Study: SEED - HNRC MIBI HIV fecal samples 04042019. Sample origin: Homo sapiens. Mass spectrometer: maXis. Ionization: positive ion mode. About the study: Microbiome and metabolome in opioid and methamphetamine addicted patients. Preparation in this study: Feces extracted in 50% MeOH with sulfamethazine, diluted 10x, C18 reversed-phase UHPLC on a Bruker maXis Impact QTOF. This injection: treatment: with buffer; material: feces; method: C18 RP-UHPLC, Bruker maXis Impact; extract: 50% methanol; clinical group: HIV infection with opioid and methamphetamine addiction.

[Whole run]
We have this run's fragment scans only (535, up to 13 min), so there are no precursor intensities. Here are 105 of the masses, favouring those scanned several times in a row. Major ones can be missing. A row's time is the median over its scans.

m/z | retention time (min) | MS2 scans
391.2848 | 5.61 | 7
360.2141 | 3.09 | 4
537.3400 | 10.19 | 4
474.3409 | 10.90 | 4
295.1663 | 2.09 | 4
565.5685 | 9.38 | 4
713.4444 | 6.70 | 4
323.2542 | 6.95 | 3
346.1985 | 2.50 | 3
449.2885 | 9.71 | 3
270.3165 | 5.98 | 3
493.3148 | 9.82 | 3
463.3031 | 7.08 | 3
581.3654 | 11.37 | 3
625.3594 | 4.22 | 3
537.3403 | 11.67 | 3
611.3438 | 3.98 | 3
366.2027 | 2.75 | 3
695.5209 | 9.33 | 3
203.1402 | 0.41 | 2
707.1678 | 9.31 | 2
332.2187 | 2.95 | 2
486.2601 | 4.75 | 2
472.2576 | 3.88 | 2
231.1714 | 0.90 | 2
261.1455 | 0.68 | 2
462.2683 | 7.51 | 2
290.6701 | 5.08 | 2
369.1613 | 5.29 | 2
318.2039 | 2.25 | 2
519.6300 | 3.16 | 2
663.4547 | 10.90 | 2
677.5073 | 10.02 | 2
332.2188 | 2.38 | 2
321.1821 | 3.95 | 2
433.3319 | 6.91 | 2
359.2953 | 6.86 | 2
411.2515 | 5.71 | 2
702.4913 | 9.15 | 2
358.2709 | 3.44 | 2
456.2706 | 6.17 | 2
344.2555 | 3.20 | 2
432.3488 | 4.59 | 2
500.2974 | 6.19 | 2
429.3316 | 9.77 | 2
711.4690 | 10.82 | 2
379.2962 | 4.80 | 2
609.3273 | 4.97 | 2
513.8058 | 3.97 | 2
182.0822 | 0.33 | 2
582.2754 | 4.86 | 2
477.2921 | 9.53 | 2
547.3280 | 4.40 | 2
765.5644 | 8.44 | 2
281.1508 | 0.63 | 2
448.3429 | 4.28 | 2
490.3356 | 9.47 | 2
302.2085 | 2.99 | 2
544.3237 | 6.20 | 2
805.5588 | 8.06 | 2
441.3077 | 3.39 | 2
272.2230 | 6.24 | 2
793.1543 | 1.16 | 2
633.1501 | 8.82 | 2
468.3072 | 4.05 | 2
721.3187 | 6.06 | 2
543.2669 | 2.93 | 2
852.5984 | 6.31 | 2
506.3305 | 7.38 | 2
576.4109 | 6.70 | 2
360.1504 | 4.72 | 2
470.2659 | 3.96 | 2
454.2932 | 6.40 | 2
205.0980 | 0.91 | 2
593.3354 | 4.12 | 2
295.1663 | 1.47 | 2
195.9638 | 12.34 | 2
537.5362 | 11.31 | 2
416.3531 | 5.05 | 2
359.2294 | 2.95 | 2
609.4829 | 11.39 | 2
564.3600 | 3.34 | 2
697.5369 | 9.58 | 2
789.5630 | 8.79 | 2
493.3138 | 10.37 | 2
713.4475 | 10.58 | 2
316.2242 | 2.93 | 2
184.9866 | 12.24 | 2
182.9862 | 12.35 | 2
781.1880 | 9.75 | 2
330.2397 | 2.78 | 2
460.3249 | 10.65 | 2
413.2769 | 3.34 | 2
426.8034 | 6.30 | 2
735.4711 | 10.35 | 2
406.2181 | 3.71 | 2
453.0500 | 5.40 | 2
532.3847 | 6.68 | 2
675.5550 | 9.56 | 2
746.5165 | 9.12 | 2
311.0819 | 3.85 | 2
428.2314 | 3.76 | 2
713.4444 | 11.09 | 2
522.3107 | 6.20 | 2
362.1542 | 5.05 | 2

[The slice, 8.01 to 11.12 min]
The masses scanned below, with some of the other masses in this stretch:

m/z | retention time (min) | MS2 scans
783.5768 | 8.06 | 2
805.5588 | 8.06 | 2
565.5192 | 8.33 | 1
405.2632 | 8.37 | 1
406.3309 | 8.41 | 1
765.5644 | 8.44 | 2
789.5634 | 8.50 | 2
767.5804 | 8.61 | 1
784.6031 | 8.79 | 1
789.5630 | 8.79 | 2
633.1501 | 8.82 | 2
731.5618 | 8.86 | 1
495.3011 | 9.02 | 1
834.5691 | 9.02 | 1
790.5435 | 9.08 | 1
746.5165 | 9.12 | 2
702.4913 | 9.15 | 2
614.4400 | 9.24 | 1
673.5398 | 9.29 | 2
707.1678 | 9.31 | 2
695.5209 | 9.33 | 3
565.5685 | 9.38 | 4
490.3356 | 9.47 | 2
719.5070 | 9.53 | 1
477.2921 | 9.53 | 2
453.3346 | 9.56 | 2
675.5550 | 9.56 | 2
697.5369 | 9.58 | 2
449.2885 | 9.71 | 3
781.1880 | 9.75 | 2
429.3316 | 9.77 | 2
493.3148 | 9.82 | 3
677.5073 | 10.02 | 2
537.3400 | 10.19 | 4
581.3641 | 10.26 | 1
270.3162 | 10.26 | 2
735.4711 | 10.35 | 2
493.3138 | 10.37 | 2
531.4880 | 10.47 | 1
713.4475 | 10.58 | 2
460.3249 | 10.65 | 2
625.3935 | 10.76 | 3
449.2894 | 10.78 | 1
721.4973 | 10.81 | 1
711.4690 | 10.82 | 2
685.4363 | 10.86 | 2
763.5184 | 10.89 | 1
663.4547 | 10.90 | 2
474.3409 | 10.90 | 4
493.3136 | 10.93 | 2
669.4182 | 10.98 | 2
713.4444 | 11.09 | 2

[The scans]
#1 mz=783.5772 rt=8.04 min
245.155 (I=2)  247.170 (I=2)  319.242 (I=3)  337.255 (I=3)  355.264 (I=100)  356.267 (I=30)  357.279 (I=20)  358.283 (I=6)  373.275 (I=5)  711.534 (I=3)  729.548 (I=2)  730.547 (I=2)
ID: [M+H]+ of C48H78O8; a weak lead is CC(CCC(=O)O)C1CCC2C3C(O)CC4CC(OC(=O)CCC(C)C5CCC6C7C(O)CC8CC(O)CCC8(C)C7CC(O)C56C)CCC4(C)C3CCC12C or something close to it.
Chance of each structure for C48H78O8 [M+H]+:
- CC(CCC(=O)O)C1CCC2C3C(O)CC4CC(OC(=O)CCC(C)C5CCC6C7C(O)CC8CC(O)CCC8(C)C7CC(O)C56C)CCC4(C)C3CCC12C: 0.42
- CC(CCC(=O)OC1CCC2(C)C(C1)CC(O)C1C2CC(O)C2(C)C(C(C)CCC(=O)O)CCC12)C1CCC2C3CCC4CC(O)CCC4(C)C3CC(O)C12C: 0.12
- CC(CCC(=O)OC1CCC2(C)C(C1)CC(O)C1C2CC(O)C2(C)C(C(C)CCC(=O)O)CCC12)C1CCC2C3C(O)CC4CC(O)CCC4(C)C3CCC12C: 0.07
- none of these: 0.39
Assigned peaks:
- 355.264 C24H35O2+
- 357.279 C24H37O2+
- 373.275 C24H37O3+

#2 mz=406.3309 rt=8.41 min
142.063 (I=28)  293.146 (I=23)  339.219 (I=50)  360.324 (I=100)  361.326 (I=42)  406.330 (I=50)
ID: Tentative composition C25H44NO3+. This scan alone may not settle the call.

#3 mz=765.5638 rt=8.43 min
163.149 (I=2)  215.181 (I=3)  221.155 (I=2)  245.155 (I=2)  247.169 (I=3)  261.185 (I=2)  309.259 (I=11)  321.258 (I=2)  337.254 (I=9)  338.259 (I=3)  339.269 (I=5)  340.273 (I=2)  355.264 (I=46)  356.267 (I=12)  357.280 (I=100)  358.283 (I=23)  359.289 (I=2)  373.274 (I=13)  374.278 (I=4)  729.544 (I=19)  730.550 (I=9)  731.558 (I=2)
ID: C48H77O7+; most likely C48H76O7 as [M+H]+. No structure assigned. Likely class: Steroids and steroid derivatives.
Chance of each structure for C48H76O7 [M+H]+:
- CC(CCC(=O)OC1CCC2(C)C(CCC3C2CC(O)C2(C)C(C(C)CCC(=O)O)CCC32)C1)C1CCC2C3CCC4CC(O)CCC4(C)C3CC(=O)C12C: 0.15
- CC(CCC(=O)OC1CCC2(C)C(C1)CC(O)C1C2CCC2(C)C(C(C)CCC(=O)O)CCC12)C1CCC2C3C(=O)CC4CC(O)CCC4(C)C3CCC12C: 0.08
- none of these: 0.77
Assigned peaks:
- 309.259 C23H33+
- 337.254 C24H33O+
- 339.269 C24H35O+
- 355.264 C24H35O2+
- 357.280 C24H37O2+
- 373.274 C24H37O3+

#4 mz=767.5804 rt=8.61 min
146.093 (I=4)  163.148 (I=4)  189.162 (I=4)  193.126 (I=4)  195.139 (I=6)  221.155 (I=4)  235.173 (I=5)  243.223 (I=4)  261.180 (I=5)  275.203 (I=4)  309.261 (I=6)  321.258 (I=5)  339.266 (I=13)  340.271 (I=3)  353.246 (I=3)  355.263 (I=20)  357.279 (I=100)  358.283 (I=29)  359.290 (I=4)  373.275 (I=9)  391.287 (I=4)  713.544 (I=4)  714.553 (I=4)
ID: C48H79O7+; most likely C48H78O7 as [M+H]+. No structure assigned. Likely class: Steroids and steroid derivatives.
Chance of each structure for C48H78O7 [M+H]+:
- CC(CCC(=O)OC1CCC2(C)C(C1)CC(O)C1C2CCC2(C)C(C(C)CCC(=O)O)CCC12)C1CCC2C3C(O)CC4CC(O)CCC4(C)C3CCC12C: 0.12
- CC(CCC(=O)OC1CCC2(C)C(CCC3C2CC(O)C2(C)C(C(C)CCC(=O)O)CCC32)C1)C1CCC2C3CCC4CC(O)CCC4(C)C3CC(O)C12C: 0.08
- CC(CCC(=O)O)C1CCC2C3C(O)CC4CC(OC(=O)CCC(C)C5CCC6C7CCC8CC(O)CCC8(C)C7CC(O)C56C)CCC4(C)C3CCC12C: 0.03
- CC(CCC(=O)OC1CCC2(C)C(C1)CC(O)C1C2CCC2(C)C(C(C)CCC(=O)O)CCC12)C1CCC2C3CC(O)C4CC(O)CCC4(C)C3CCC12C: 0.03
- CC(CCC(=O)OC1CC2CC(O)CCC2(C)C2CCC3(C)C(C(C)CCC(=O)O)CCC3C12)C1CCC2C3C(O)CC4CC(O)CCC4(C)C3CCC12C: 0.03
- none of these: 0.71
Assigned peaks:
- 195.139 C12H19O2+
- 221.155 C14H21O2+
- 235.173 C15H23O2+
- 309.261 C23H33+
- 321.258 C24H33+
- 355.263 C24H35O2+
- 357.279 C24H37O2+
- 373.275 C24H37O3+
- 713.544 C44H73O7+ (loss of C4H6)

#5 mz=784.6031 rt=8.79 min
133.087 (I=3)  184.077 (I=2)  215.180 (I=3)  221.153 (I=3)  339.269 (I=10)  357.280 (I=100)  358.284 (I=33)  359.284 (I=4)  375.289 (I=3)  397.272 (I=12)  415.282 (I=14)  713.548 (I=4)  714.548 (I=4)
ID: C48H82NO7+; most likely C48H78O7 as [M+NH4]+. No structure assigned.
Chance of each structure for C48H78O7 [M+NH4]+:
- CC(CCC(=O)OC1CCC2(C)C(C1)CC(O)C1C2CCC2(C)C(C(C)CCC(=O)O)CCC12)C1CCC2C3C(O)CC4CC(O)CCC4(C)C3CCC12C: 0.18
- CC(CCC(=O)OC(=O)CCC(C)C1CCC2C3C(O)CC4CC(O)CCC4(C)C3CCC12C)C1CCC2C3C(O)CC4CC(O)CCC4(C)C3CCC12C: 0.16
- CC(CCC(=O)O)C1CCC2C3C(O)CC4CC(OC(=O)CCC(C)C5CCC6C7CCC8CC(O)CCC8(C)C7CC(O)C56C)CCC4(C)C3CCC12C: 0.16
- CC(CCC(=O)OC1CCC2(C)C(CCC3C2CC(O)C2(C)C(C(C)CCC(=O)O)CCC32)C1)C1CCC2C3C(O)CC4CC(O)CCC4(C)C3CCC12C: 0.05
- CC(CCC(=O)OC1CC2CC(O)CCC2(C)C2CCC3(C)C(C(C)CCC(=O)O)CCC3C12)C1CCC2C3C(O)CC4CC(O)CCC4(C)C3CCC12C: 0.04
- none of these: 0.41
Assigned peaks:
- 339.269 C24H35O+
- 357.280 C24H37O2+

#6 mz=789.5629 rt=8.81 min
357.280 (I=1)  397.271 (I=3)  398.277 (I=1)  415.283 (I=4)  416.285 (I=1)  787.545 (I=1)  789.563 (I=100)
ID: Elutes with scan 5, and together they fit one molecule, C48H78O7, as [M+NH4]+ there and [M+Na]+ here. So this ion is probably C48H78NaO7+.

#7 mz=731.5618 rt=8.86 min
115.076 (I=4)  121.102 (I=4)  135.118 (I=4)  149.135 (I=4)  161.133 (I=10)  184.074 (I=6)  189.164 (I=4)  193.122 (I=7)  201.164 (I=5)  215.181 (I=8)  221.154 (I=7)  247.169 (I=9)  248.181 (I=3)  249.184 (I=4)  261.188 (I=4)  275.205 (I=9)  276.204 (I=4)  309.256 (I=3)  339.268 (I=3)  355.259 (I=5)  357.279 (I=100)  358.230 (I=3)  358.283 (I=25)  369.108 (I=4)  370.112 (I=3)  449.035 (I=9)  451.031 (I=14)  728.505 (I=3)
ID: No confident formula. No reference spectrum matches. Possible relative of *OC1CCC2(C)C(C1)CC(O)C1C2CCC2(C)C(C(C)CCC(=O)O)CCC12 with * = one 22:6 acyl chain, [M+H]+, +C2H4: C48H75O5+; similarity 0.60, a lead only.

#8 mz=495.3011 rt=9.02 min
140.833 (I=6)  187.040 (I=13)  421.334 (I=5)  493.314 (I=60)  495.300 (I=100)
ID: Tentative composition C33H39N2O2+. This scan alone may not settle the call.

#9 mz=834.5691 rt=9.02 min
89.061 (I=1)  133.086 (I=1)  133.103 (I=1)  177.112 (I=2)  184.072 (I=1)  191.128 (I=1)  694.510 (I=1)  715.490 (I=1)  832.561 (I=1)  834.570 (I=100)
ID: A weak lead: PS O-41:7, C47H80NO9P, [M+H]+.
Assigned peaks:
- 133.103 C10H13+
- 191.128 C9H19O4+
- 715.490 C46H68O4P+
- 834.570 C47H81NO9P+ (precursor)

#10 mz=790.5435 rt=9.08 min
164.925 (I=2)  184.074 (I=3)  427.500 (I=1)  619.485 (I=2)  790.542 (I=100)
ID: Tentative composition C45H77NO8P+.

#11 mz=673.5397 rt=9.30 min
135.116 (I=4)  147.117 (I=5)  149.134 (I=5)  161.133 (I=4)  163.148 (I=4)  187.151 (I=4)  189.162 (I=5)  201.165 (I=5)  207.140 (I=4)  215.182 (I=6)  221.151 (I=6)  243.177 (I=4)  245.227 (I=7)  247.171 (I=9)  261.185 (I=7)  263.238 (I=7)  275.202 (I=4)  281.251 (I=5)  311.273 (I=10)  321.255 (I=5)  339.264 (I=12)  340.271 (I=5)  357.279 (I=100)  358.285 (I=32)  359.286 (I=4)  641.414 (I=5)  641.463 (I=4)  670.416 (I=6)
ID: [M+H]+ of C42H72O6; probably CCCCCCCCC=CCCCCCCCC(=O)OC1CCC2(C)C(C1)CC(O)C1C2CC(O)C2(C)C(C(C)CCC(=O)O)CCC12 or a near isomer. Likely class: Steroids and steroid derivatives.
Assigned peaks:
- 147.117 C11H15+
- 149.134 C11H17+
- 161.133 C12H17+
- 163.148 C12H19+
- 201.165 C15H21+
- 207.140 C13H19O2+
- 215.182 C16H23+
- 245.227 C18H29+
- 247.171 C16H23O2+
- 261.185 C17H25O2+
- 263.238 C18H31O+
- 275.202 C18H27O2+
- 281.251 C18H33O2+
- 357.279 C24H37O2+

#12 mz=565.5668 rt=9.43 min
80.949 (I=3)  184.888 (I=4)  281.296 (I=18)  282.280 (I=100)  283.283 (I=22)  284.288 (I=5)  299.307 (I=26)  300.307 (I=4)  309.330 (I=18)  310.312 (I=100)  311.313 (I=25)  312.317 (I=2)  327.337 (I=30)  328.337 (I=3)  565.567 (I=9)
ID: [M+H]+ of C36H72N2O2; probably N-[2-(hexadecanoylamino)ethyl]octadecanamide, CCCCCCCCCCCCCCCCCC(=O)NCCNC(=O)CCCCCCCCCCCCCCC or a near isomer. Likely class: Fatty Acyls.
Assigned peaks:
- 281.296 C18H37N2+
- 282.280 C18H36NO+
- 299.307 C18H39N2O+
- 309.330 C20H41N2+
- 310.312 C20H40NO+
- 327.337 C20H43N2O+
- 565.567 C36H73N2O2+ (precursor)

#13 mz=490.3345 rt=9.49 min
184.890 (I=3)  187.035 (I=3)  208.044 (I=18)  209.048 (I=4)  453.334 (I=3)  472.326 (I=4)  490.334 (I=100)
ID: Precursor loses H2O to 472.326. Tentative formulas, best first: C23H49NNaO8+ 0.13. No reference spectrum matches.

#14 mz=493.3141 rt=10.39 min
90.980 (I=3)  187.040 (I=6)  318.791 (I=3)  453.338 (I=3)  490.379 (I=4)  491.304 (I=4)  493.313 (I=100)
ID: Tentative composition C26H46NaO7+. This ion alone may not settle the call.

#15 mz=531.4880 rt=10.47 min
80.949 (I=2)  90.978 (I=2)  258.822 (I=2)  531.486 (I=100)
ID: Composition C32H64N2NaO2+; not identified further. This ion alone may not settle the call.

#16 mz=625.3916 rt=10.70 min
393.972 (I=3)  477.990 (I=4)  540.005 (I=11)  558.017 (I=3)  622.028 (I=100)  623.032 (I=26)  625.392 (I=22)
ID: Composition C32H58NaO10+; not identified further. This ion alone may not settle the call. Some main peaks are unassigned, so the spectrum may be mixed.

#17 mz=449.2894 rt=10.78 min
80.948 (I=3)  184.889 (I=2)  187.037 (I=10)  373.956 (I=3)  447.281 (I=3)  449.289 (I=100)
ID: Tentative composition C24H42NaO6+. This ion alone may not settle the call.

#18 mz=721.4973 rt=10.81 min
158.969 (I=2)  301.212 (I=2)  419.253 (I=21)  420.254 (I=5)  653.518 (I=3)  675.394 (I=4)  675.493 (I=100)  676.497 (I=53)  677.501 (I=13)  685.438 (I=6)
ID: Precursor loses CH2O2 to 675.493. Tentative formulas, best first: C47H65N2O4+ 0.19. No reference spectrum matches.

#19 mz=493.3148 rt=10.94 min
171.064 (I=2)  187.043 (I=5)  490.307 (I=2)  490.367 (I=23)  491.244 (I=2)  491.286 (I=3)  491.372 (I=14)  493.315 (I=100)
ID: Composition C26H46NaO7+; not identified further. This ion alone may not settle the call.

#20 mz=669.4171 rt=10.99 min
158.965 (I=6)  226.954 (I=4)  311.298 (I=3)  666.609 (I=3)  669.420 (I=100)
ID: Tentative composition C34H62NaO11+. This ion alone may not settle the call.

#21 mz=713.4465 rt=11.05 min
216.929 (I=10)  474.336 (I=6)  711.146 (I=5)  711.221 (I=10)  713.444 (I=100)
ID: Tentative composition C36H66NaO12+. This ion alone may not settle the call.

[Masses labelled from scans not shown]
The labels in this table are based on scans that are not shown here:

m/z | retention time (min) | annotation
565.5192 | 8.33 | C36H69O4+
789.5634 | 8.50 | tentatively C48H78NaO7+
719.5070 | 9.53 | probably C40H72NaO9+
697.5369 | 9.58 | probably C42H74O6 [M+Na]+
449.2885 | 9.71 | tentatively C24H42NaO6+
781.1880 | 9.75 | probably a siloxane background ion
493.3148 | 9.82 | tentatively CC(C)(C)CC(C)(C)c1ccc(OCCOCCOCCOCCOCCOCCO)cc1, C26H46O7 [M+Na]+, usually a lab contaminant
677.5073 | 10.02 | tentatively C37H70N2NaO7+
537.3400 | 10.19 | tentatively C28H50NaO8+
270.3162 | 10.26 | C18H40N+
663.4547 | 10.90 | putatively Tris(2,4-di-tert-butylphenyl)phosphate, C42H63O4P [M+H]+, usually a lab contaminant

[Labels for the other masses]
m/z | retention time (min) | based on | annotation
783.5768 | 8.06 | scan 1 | tentatively CC(CCC(=O)O)C1CCC2C3C(O)CC4CC(OC(=O)CCC(C)C5CCC6C7C(O)CC8CC(O)CCC8(C)C7CC(O)C56C)CCC4(C)C3CCC12C or an isomer, C48H78O8 [M+H]+
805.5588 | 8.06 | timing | probably [M+Na]+ of the molecule that gives 783.5768 (C48H78O8)
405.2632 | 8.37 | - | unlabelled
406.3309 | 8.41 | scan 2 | tentatively C25H44NO3+
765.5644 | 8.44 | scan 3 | probably C48H76O7 [M+H]+
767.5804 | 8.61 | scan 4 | probably C48H78O7 [M+H]+
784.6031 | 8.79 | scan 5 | probably C48H78O7 [M+NH4]+
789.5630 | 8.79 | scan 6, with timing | probably [M+Na]+ of the molecule that gives 784.6031 (C48H78O7)
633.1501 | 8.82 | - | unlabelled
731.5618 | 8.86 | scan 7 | unlabelled
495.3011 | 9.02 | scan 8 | tentatively C33H39N2O2+
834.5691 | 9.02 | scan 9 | tentatively PS O-41:7, C47H80NO9P [M+H]+
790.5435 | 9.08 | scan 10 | tentatively C45H77NO8P+
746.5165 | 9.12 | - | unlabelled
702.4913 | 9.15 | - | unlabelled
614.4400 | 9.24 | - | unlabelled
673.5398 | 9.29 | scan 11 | likely CCCCCCCCC=CCCCCCCCC(=O)OC1CCC2(C)C(C1)CC(O)C1C2CC(O)C2(C)C(C(C)CCC(=O)O)CCC12 or an isomer, C42H72O6 [M+H]+
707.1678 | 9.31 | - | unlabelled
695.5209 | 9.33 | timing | probably [M+Na]+ of the molecule that gives 673.5398 (C42H72O6)
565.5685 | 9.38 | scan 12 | likely N-[2-(hexadecanoylamino)ethyl]octadecanamide or an isomer, C36H72N2O2 [M+H]+, usually a lab contaminant
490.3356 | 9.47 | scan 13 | unlabelled
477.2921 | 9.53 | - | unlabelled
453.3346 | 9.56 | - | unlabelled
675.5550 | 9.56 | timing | probably [M+H]+ of the molecule that gives 697.5369 (C42H74O6)
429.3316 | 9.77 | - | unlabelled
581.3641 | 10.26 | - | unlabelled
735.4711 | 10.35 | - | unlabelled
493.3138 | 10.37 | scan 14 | tentatively C26H46NaO7+
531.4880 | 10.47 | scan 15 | probably C32H64N2NaO2+
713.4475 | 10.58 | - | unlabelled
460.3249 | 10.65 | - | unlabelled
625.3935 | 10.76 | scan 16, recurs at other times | probably C32H58NaO10+ (the spectrum may be mixed) (perhaps background, or a peak's tail)
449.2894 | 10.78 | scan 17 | tentatively C24H42NaO6+
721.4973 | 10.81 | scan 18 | unlabelled
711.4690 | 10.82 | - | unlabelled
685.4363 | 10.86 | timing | probably [M+Na]+ of the molecule that gives 663.4547 (putatively Tris(2,4-di-tert-butylphenyl)phosphate), usually a lab contaminant
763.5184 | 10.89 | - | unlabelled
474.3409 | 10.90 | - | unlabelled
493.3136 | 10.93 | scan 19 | probably C26H46NaO7+
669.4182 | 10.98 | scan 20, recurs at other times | tentatively C34H62NaO11+ (perhaps background, or a peak's tail)
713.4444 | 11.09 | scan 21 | tentatively C36H66NaO12+

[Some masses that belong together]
- At 8.06 min, 2 masses probably come from one molecule, tentatively CC(CCC(=O)O)C1CCC2C3C(O)CC4CC(OC(=O)CCC(C)C5CCC6C7C(O)CC8CC(O)CCC8(C)C7CC(O)C56C)CCC4(C)C3CCC12C or an isomer (C48H78O8): 783.5768 [M+H]+ and 805.5588 [M+Na]+.
- At 8.79 min, 2 masses probably come from one molecule, C48H78O7: 784.6031 [M+NH4]+ and 789.5630 [M+Na]+.
- At 9.29 min, 2 masses probably come from one molecule, likely CCCCCCCCC=CCCCCCCCC(=O)OC1CCC2(C)C(C1)CC(O)C1C2CC(O)C2(C)C(C(C)CCC(=O)O)CCC12 or an isomer (C42H72O6): 673.5398 [M+H]+ and 695.5209 [M+Na]+.
- At 9.58 min, 2 masses probably come from one molecule, C42H74O6: 697.5369 [M+Na]+ and 675.5550 [M+H]+.
- At 10.90 min, 2 masses probably come from one molecule, putatively Tris(2,4-di-tert-butylphenyl)phosphate (C42H63O4P), usually a lab contaminant: 663.4547 [M+H]+ and 685.4363 [M+Na]+.